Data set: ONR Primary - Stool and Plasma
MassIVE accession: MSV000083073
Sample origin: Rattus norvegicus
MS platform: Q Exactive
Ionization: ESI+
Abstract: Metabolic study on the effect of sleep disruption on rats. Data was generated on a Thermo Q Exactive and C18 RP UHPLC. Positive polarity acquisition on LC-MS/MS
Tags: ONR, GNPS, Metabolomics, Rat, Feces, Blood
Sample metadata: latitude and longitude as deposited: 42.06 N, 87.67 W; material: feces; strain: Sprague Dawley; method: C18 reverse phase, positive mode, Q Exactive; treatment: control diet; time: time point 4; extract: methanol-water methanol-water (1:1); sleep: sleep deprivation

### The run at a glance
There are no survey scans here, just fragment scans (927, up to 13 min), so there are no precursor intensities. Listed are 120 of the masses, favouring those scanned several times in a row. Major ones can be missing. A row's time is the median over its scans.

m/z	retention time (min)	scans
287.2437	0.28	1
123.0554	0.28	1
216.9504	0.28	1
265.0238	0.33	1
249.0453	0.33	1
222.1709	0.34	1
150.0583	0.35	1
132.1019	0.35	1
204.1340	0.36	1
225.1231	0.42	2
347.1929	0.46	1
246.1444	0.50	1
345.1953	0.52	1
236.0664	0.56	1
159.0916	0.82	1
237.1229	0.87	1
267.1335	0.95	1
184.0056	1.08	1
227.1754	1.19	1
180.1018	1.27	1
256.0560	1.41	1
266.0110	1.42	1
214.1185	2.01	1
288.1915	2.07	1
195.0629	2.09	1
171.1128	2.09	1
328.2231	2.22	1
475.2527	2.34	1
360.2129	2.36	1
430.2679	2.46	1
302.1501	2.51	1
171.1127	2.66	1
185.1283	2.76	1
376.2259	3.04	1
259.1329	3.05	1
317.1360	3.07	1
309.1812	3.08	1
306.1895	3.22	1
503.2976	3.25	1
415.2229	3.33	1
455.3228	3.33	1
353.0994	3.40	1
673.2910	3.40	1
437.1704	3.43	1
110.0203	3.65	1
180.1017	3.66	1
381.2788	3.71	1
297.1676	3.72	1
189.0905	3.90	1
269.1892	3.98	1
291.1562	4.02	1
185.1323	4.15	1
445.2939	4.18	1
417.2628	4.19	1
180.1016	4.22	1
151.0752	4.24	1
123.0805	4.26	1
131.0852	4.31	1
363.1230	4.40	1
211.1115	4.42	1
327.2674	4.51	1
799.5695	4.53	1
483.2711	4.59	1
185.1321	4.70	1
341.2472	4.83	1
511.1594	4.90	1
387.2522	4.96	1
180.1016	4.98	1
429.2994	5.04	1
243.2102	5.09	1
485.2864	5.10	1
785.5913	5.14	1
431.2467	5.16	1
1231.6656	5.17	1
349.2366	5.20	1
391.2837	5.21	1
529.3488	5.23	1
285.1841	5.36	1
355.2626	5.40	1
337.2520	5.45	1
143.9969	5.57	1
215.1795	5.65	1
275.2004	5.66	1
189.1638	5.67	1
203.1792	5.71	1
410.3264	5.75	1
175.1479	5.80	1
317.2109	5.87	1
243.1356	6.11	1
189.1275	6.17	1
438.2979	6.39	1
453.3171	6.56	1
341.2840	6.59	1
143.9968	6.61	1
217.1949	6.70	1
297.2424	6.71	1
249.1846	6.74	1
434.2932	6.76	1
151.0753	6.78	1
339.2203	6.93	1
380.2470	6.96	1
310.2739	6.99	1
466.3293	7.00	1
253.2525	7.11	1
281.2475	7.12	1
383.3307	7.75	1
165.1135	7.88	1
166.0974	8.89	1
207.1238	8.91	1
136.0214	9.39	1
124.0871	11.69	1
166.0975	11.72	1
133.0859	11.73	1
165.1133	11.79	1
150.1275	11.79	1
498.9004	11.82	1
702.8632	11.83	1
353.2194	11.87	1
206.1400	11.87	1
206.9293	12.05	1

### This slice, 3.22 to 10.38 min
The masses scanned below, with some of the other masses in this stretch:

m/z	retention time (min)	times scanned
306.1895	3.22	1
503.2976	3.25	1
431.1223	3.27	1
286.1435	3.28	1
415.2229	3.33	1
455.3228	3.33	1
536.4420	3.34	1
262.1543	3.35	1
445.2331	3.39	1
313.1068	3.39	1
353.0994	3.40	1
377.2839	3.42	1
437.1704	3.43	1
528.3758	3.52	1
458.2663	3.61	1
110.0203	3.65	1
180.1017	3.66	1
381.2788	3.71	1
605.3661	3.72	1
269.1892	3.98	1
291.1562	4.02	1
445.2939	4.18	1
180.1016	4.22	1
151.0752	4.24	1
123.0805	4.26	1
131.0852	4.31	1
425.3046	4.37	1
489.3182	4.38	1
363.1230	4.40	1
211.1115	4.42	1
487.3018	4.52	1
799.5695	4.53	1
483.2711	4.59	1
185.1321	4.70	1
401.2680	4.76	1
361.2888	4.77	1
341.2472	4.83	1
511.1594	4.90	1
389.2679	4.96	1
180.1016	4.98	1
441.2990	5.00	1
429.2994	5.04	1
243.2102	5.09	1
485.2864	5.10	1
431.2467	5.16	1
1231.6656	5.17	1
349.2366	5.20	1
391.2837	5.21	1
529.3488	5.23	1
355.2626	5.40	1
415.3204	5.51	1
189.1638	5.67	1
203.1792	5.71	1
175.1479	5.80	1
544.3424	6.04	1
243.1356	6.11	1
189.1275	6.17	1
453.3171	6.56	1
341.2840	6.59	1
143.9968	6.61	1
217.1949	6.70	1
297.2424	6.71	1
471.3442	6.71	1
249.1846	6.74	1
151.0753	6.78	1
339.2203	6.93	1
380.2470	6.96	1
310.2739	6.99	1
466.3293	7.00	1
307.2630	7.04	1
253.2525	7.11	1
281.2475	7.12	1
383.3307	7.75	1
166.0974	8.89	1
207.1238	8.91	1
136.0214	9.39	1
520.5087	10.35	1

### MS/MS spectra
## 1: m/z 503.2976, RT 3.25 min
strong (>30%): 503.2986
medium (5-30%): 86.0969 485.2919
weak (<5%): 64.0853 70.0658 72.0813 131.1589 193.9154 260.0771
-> Small ions: 86.0969 C5H12N+, 72.0813 C4H10N+, 70.0658 C4H8N+.

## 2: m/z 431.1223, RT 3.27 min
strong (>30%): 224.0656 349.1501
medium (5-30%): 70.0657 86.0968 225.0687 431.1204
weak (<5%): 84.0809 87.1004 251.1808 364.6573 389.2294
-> Small ions: 86.0968 C5H12N+, 70.0657 C4H8N+. Candidate ion formulas, none certain: C16H23N4O8S+, score 0.26.

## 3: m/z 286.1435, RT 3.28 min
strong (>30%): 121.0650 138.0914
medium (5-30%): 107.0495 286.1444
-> [M+H]+ of C17H19NO3, probably 3-(4-hydroxyphenyl)-N-[2-(4-hydroxyphenyl)ethyl]propanamide, O=C(CCc1ccc(O)cc1)NCCc1ccc(O)cc1. Confidence 0.72. Class: Phenols.
Ranked candidates for C17H19NO3 [M+H]+:
3-(4-hydroxyphenyl)-N-[2-(4-hydroxyphenyl)ethyl]propanamide, O=C(CCc1ccc(O)cc1)NCCc1ccc(O)cc1: 72%
something else: 28%
Peak assignments:
107.0495 C7H7O+ hydroxybenzyl
121.0650 C8H9O+ from *CCc1ccc(O)cc1
138.0914 C8H12NO+ from *NCCc1ccc(O)cc1
286.1444 C17H20NO3+ precursor

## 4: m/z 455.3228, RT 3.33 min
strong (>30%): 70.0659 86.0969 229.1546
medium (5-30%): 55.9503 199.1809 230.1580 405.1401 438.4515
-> Likely formula C23H42N4O5 ([M+H]+, ion C23H43N4O5+). Confidence 0.97. Class: Polypeptides.
Peak assignments:
70.0659 C4H8N+
86.0969 C5H12N+
199.1809 C11H23N2O+
229.1546 C11H21N2O3+

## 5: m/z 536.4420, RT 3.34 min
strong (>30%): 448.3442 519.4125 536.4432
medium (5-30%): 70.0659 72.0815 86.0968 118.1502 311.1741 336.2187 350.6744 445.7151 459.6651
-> Likely formula C31H57N3O4 ([M+H]+, ion C31H58N3O4+). Confidence 0.94. Class: Steroids and steroid derivatives.
Ranked candidates for C31H57N3O4 [M+H]+:
CC(CCC(=O)NCCCNCCCCN)C1CCC2C3C(O)C(O)C4CC(O)CCC4(C)C3CCC12C (in silico): 16%
Spermidine-CA, CC(CCC(=O)NCCCNCCCCN)C1CCC2C3C(O)CC4CC(O)CCC4(C)C3CC(O)C12C (in silico): 3%
something else: 81%
Peak assignments:
70.0659 C4H8N+
72.0815 C4H10N+
86.0968 C5H12N+
448.3442 C27H46NO4+ (loss of C4H12N2)
536.4432 C31H58N3O4+ precursor

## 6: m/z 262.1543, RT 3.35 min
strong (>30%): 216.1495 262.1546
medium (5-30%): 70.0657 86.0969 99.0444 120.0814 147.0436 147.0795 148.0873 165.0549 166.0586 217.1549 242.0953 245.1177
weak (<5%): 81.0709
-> Likely formula C14H19N3O2 ([M+H]+, ion C14H20N3O2+). Confidence 0.95. Class: Carboxylic acids and derivatives.
Peak assignments:
70.0657 C4H8N+
81.0709 C6H9+
86.0969 C5H12N+
99.0444 C5H7O2+
120.0814 C8H10N+
147.0436 C9H7O2+
147.0795 C8H9N3+•
148.0873 C8H10N3+
216.1495 C13H18N3+ (loss of CH2O2)
262.1546 C14H20N3O2+ precursor

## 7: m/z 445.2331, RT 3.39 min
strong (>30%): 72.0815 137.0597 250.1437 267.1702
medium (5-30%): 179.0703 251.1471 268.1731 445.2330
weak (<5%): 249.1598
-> [M+H]+ of C24H32N2O6; best candidate, uncertain: JBIR-94, COc1cc(CCC(=O)NCCCCNC(=O)CCc2ccc(O)c(OC)c2)ccc1O. Confidence 0.70. Class: Phenols.
Ranked candidates for C24H32N2O6 [M+H]+:
JBIR-94, COc1cc(CCC(=O)NCCCCNC(=O)CCc2ccc(O)c(OC)c2)ccc1O: 70%
something else: 30%
Peak assignments:
72.0815 C4H10N+
137.0597 C8H9O2+
179.0703 C10H11O3+
249.1598 C14H21N2O2+
250.1437 C14H20NO3+
267.1702 C14H23N2O3+
445.2330 C24H33N2O6+ precursor

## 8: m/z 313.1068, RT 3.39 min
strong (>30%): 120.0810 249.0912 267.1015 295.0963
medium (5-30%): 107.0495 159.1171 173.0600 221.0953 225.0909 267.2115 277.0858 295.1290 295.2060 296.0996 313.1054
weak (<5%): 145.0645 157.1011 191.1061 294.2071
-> Mass differences fit H2O to 295.0963, 2 H2O to 277.0858, CH2O2 to 267.1015, CH2O2 + H2O to 249.0912. Small ions: 159.1171 C12H15+, 120.0810 C8H10N+, 107.0495 C7H7O+.

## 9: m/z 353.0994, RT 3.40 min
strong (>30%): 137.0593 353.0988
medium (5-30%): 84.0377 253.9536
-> Ion formula probably C18H18NaO6+. Confidence 0.68.
Ranked candidates for C18H18O6 [M+Na]+:
COc1ccc(CC2COc3cc(C)c(O)c(O)c3C2=O)cc1O: 12%
COc1cc(O)c2c(c1)OCC(Cc1ccc(O)c(OC)c1)C2=O: 5%
COc1ccc(CC2COc3cc(O)cc(OC)c3C2=O)cc1O: 5%
COc1cc(O)c2c(c1)OCC(Cc1ccc(OC)c(O)c1)C2=O: 4%
something else: 74%
Peak assignments:
137.0593 C8H9O2+
353.0988 C18H18NaO6+ precursor

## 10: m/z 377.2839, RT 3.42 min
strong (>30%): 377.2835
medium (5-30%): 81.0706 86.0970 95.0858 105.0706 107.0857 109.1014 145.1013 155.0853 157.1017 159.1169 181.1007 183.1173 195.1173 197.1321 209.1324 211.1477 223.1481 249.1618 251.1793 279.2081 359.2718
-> Small ions: 159.1169 C12H15+, 157.1017 C12H13+, 155.0853 C12H11+, 145.1013 C11H13+, 109.1014 C8H13+, 107.0857 C8H11+, 105.0706 C8H9+, 95.0858 C7H11+, 86.0970 C5H12N+, 81.0706 C6H9+.

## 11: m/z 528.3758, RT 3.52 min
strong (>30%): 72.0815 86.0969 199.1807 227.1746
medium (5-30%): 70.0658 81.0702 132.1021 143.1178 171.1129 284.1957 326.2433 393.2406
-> Likely formula C26H49N5O6 ([M+H]+, ion C26H50N5O6+). Confidence 0.99.
Peak assignments:
70.0658 C4H8N+
72.0815 C4H10N+
81.0702 C6H9+
86.0969 C5H12N+
132.1021 C6H14NO2+
143.1178 C7H15N2O+
171.1129 C8H15N2O2+
199.1807 C11H23N2O+
227.1746 C12H23N2O2+
326.2433 C17H32N3O3+

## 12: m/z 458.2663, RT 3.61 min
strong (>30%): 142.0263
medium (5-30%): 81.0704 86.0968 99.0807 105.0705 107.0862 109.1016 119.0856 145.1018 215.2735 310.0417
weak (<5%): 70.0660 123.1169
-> Candidate ion formulas, none certain: C23H41NO6P+, score 0.76. The first would be C23H40NO6P as [M+H]+. Assuming C23H41NO6P+: fragments: 145.1018 C11H13+, 142.0263 C2H9NO4P+, 123.1169 C9H15+, 119.0856 C9H11+, 109.1016 C8H13+, 107.0862 C8H11+, 105.0705 C8H9+, 99.0807 C6H11O+, 86.0968 C5H12N+, 81.0704 C6H9+, 70.0660 C4H8N+.

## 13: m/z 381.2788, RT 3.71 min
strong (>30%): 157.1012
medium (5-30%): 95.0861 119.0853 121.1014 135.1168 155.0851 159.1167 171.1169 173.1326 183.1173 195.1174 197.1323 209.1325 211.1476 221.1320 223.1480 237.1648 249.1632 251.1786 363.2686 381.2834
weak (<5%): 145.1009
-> Ion formula probably C26H37O2+. Confidence 0.53.
Peak assignments:
95.0861 C7H11+
119.0853 C9H11+
121.1014 C9H13+
135.1168 C10H15+
145.1009 C11H13+
155.0851 C12H11+
157.1012 C12H13+
159.1167 C12H15+
171.1169 C13H15+
173.1326 C13H17+
183.1173 C14H15+
195.1174 C15H15+
197.1323 C15H17+
209.1325 C16H17+
211.1476 C16H19+
221.1320 C17H17+
223.1480 C17H19+
237.1648 C18H21+
249.1632 C19H21+
251.1786 C19H23+
363.2686 C26H35O+ (loss of H2O)
381.2834 C26H37O2+ precursor

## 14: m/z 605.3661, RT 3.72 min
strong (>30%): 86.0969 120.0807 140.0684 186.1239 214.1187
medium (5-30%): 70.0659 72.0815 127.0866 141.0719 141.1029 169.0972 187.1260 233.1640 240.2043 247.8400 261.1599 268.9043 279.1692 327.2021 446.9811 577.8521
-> Likely formula C30H48N6O7 ([M+H]+, ion C30H49N6O7+). Confidence 0.97.
Peak assignments:
70.0659 C4H8N+
72.0815 C4H10N+
86.0969 C5H12N+
120.0807 C8H10N+
127.0866 C6H11N2O+
140.0684 C5H8N4O+•
141.1029 C7H13N2O+
169.0972 C8H13N2O2+
186.1239 C8H16N3O2+
214.1187 C9H16N3O3+
261.1599 C15H21N2O2+
279.1692 C13H21N5O2+•
327.2021 C15H27N4O4+

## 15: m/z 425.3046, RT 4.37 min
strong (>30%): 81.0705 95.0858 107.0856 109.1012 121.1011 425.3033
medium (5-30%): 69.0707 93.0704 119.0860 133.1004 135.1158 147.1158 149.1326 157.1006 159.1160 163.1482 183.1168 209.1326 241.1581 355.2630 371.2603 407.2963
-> Ion formula C28H41O3+; adduct and structure open. Confidence 0.99.
Peak assignments:
69.0707 C5H9+
81.0705 C6H9+
93.0704 C7H9+
95.0858 C7H11+
107.0856 C8H11+
109.1012 C8H13+
119.0860 C9H11+
121.1011 C9H13+
133.1004 C10H13+
149.1326 C11H17+
157.1006 C12H13+
159.1160 C12H15+
163.1482 C12H19+
183.1168 C14H15+
209.1326 C16H17+
241.1581 C17H21O+
355.2630 C24H35O2+ (loss of C4H6O)
407.2963 C28H39O2+ (loss of H2O)
425.3033 C28H41O3+ precursor

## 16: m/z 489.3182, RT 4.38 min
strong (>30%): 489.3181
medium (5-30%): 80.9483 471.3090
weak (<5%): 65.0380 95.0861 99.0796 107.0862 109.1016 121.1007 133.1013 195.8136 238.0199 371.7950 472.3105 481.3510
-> Likely formula C27H46O6 ([M+Na]+, ion C27H46NaO6+). Confidence 0.93.
Peak assignments:
65.0380 C5H5+
95.0861 C7H11+
99.0796 C6H11O+
107.0862 C8H11+
109.1016 C8H13+
121.1007 C9H13+
133.1013 C10H13+
471.3090 C27H44NaO5+ (loss of H2O)
489.3181 C27H46NaO6+ precursor

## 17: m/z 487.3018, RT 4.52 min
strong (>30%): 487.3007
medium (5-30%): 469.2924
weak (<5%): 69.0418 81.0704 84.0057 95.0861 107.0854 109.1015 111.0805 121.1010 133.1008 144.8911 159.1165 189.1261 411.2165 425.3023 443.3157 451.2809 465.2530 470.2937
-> Likely formula C27H44O6 ([M+Na]+, ion C27H44NaO6+). Confidence 0.91. Class: Steroids and steroid derivatives.
Ranked candidates for C27H44O6 [M+Na]+:
Ecdysone, CC(C(O)CCC(C)(C)O)C1CCC2(O)C3=CC(=O)C4CC(O)C(O)CC4(C)C3CCC12C: 37%
CC(C)(O)CCCC(C)(O)C1CCC2(O)C3=CC(=O)C4CC(O)C(O)CC4(C)C3CCC12C: 4%
something else: 59%
Peak assignments:
81.0704 C6H9+
95.0861 C7H11+
107.0854 C8H11+
109.1015 C8H13+
111.0805 C7H11O+
121.1010 C9H13+
133.1008 C10H13+
159.1165 C12H15+
425.3023 C26H42NaO3+ (loss of CH2O3)
469.2924 C27H42NaO5+ (loss of H2O)
487.3007 C27H44NaO6+ precursor

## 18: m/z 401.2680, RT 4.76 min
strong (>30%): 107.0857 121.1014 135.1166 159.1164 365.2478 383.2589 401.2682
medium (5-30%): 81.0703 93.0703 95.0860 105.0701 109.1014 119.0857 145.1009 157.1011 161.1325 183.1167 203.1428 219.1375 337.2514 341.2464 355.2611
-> Ion formula C25H37O4+; adduct and structure open. Confidence 0.99.
Peak assignments:
81.0703 C6H9+
93.0703 C7H9+
95.0860 C7H11+
105.0701 C8H9+
107.0857 C8H11+
109.1014 C8H13+
119.0857 C9H11+
121.1014 C9H13+
135.1166 C10H15+
145.1009 C11H13+
157.1011 C12H13+
159.1164 C12H15+
161.1325 C12H17+
183.1167 C14H15+
203.1428 C14H19O+
219.1375 C14H19O2+
337.2514 C24H33O+ (loss of CH2O2 + H2O)
341.2464 C23H33O2+ (loss of C2H4O2)
365.2478 C25H33O2+ (loss of 2 H2O)
383.2589 C25H35O3+ (loss of H2O)
401.2682 C25H37O4+ precursor

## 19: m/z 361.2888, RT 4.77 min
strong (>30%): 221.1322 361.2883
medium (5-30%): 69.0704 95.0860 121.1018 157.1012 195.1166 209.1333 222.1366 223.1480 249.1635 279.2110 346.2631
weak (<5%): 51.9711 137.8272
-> Ion formula probably C27H37+. Confidence 0.82.
Peak assignments:
69.0704 C5H9+
95.0860 C7H11+
121.1018 C9H13+
157.1012 C12H13+
195.1166 C15H15+
209.1333 C16H17+
221.1322 C17H17+
223.1480 C17H19+
249.1635 C19H21+
279.2110 C21H27+ (loss of C6H10)
361.2883 C27H37+ precursor

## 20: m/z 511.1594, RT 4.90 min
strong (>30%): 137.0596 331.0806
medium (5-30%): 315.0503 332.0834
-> Likely formula C27H26O10 ([M+H]+, ion C27H27O10+). Confidence 0.98. Class: Flavonoids.
Ranked candidates for C27H26O10 [M+H]+:
COc1cc(CC(CO)Oc2c(OC)cc(-c3cc(=O)c4c(O)cc(O)cc4o3)cc2OC)ccc1O: 16%
something else: 84%
Peak assignments:
137.0596 C8H9O2+
315.0503 C16H11O7+
331.0806 C17H15O7+

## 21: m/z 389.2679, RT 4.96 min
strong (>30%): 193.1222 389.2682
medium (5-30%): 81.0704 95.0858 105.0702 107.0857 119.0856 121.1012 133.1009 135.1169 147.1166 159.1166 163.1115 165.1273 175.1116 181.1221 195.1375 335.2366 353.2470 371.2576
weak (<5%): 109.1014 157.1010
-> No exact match. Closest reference: Deoxycholic acid, CC(CCC(=O)O)C1CCC2C3CCC4CC(O)CCC4(C)C3CC(O)C12C ([M+H-H2O]+ 375.2894), shifted by +13.9793 (+O -H2). That gives C24H37O4+. Treat the relationship as a lead only.
Peak assignments:
81.0704 C6H9+
95.0858 C7H11+
105.0702 C8H9+
107.0857 C8H11+
109.1014 C8H13+
119.0856 C9H11+
121.1012 C9H13+
133.1009 C10H13+
135.1169 C10H15+
147.1166 C11H15+
157.1010 C12H13+
159.1166 C12H15+
163.1115 C11H15O+
175.1116 C12H15O+
181.1221 C11H17O2+
193.1222 C12H17O2+
335.2366 C24H31O+ (loss of 3 H2O)
353.2470 C24H33O2+ (loss of 2 H2O)
371.2576 C24H35O3+ (loss of H2O)
389.2682 C24H37O4+ precursor

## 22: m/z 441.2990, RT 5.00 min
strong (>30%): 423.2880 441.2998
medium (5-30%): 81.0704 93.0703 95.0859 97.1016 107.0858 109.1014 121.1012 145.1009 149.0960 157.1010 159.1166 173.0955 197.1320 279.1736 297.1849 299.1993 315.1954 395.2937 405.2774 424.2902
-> Ion formula C28H41O4+; adduct and structure open. Confidence 0.96.
Peak assignments:
81.0704 C6H9+
93.0703 C7H9+
95.0859 C7H11+
97.1016 C7H13+
107.0858 C8H11+
109.1014 C8H13+
121.1012 C9H13+
145.1009 C11H13+
149.0960 C10H13O+
157.1010 C12H13+
159.1166 C12H15+
173.0955 C12H13O+
197.1320 C15H17+
279.1736 C20H23O+
297.1849 C20H25O2+
315.1954 C20H27O3+
395.2937 C27H39O2+ (loss of CH2O2)
405.2774 C28H37O2+ (loss of 2 H2O)
423.2880 C28H39O3+ (loss of H2O)
441.2998 C28H41O4+ precursor

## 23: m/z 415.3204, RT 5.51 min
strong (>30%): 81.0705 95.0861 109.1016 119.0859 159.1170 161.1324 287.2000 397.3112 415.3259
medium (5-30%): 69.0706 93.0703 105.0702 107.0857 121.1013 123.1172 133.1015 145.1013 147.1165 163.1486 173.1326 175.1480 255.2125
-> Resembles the [M+H-2H2O]+ spectrum of Muricholic acid (CC(CCC(=O)O)C1CCC2C3C(O)C(O)C4CC(O)CCC4(C)C3CCC12C, m/z 373.2737); the precursor differs by +C3H6. That gives C27H43O3+. The scaffold is a hypothesis.
Peak assignments:
81.0705 C6H9+
93.0703 C7H9+
95.0861 C7H11+
105.0702 C8H9+
107.0857 C8H11+
109.1016 C8H13+
119.0859 C9H11+
121.1013 C9H13+
123.1172 C9H15+
133.1015 C10H13+
145.1013 C11H13+
147.1165 C11H15+
159.1170 C12H15+
161.1324 C12H17+
163.1486 C12H19+
173.1326 C13H17+
175.1480 C13H19+
287.2000 C19H27O2+
397.3112 C27H41O2+ (loss of H2O)

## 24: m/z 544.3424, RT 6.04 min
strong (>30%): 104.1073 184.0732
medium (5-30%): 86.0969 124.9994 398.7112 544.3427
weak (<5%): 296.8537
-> Likely the lipid LPC 20:4 (C28H50NO7P, [M+H]+). Confidence 0.87.
Peak assignments:
86.0969 C5H12N+
104.1073 C5H14NO+
124.9994 C2H6O4P+
184.0732 C5H15NO4P+
544.3427 C28H51NO7P+ precursor

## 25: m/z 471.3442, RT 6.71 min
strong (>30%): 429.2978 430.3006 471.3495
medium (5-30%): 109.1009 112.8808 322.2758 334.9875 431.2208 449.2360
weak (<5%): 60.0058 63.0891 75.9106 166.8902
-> Mass differences fit C3H6 to 429.2978. Small ions: 109.1009 C8H13+.

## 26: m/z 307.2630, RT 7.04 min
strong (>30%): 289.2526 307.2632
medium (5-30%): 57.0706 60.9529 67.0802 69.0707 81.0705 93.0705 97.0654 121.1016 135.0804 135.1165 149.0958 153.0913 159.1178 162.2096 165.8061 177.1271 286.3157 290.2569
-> Likely formula C20H34O2 ([M+H]+, ion C20H35O2+). Confidence 0.83.
Peak assignments:
57.0706 C4H9+
69.0707 C5H9+
81.0705 C6H9+
93.0705 C7H9+
97.0654 C6H9O+
121.1016 C9H13+
135.0804 C9H11O+
135.1165 C10H15+
149.0958 C10H13O+
153.0913 C9H13O2+
159.1178 C12H15+
177.1271 C12H17O+
289.2526 C20H33O+ (loss of H2O)
307.2632 C20H35O2+ precursor

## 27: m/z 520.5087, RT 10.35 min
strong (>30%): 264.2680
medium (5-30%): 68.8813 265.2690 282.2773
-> A weak lead: Cer 34:1;O2, C34H67NO3, [M+H-H2O]+. Confidence 0.58.
Peak assignments:
264.2680 C18H34N+

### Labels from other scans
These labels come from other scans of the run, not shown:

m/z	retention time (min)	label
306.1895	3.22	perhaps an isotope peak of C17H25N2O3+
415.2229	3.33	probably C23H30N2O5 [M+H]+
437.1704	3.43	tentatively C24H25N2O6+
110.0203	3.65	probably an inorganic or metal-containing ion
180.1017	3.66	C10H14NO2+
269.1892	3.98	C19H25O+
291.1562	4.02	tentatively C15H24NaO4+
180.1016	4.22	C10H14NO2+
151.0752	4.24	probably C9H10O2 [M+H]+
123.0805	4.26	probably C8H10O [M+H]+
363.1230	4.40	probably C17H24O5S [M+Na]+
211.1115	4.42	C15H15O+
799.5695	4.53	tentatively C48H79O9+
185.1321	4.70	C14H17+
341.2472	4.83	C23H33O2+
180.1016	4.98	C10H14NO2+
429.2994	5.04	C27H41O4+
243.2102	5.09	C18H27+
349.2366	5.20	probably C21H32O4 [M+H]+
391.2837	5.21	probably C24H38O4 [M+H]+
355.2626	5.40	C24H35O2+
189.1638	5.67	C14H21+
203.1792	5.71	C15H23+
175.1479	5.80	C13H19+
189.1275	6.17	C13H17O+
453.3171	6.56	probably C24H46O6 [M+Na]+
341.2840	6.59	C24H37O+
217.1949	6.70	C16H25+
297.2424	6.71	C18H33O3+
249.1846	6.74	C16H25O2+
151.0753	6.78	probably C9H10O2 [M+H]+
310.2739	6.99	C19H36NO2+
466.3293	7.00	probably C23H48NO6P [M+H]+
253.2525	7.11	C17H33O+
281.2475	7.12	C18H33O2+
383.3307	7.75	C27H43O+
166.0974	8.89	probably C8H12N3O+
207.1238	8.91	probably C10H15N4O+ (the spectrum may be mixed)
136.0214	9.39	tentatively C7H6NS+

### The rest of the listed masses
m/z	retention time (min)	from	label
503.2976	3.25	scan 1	unassigned
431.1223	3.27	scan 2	unassigned
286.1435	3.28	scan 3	likely 3-(4-hydroxyphenyl)-N-[2-(4-hydroxyphenyl)ethyl]propanamide, C17H19NO3 [M+H]+
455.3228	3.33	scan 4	probably C23H42N4O5 [M+H]+
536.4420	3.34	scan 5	probably C31H57N3O4 [M+H]+
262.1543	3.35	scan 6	probably C14H19N3O2 [M+H]+
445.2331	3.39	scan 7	tentatively JBIR-94, C24H32N2O6 [M+H]+
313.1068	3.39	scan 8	unassigned
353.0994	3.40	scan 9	tentatively C18H18NaO6+
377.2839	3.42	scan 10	unassigned
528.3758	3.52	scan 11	probably C26H49N5O6 [M+H]+
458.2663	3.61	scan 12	unassigned
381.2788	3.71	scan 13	tentatively C26H37O2+
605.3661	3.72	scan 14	probably C30H48N6O7 [M+H]+
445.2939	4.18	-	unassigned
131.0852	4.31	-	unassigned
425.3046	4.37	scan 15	C28H41O3+
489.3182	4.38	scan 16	probably C27H46O6 [M+Na]+
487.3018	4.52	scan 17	probably C27H44O6 [M+Na]+
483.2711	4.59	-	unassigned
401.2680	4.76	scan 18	C25H37O4+
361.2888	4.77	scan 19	tentatively C27H37+
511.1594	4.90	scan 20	probably C27H26O10 [M+H]+
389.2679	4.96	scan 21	C24H37O4+
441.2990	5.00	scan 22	C28H41O4+
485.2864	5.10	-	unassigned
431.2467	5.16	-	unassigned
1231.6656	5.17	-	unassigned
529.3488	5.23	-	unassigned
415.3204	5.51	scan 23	C27H43O3+
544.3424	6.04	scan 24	likely LPC 20:4, C28H50NO7P [M+H]+
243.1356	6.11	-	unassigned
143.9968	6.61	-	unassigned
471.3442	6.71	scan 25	unassigned
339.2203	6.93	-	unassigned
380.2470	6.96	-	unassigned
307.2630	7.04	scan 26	probably C20H34O2 [M+H]+
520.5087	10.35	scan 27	tentatively Cer 34:1;O2, C34H67NO3 [M+H-H2O]+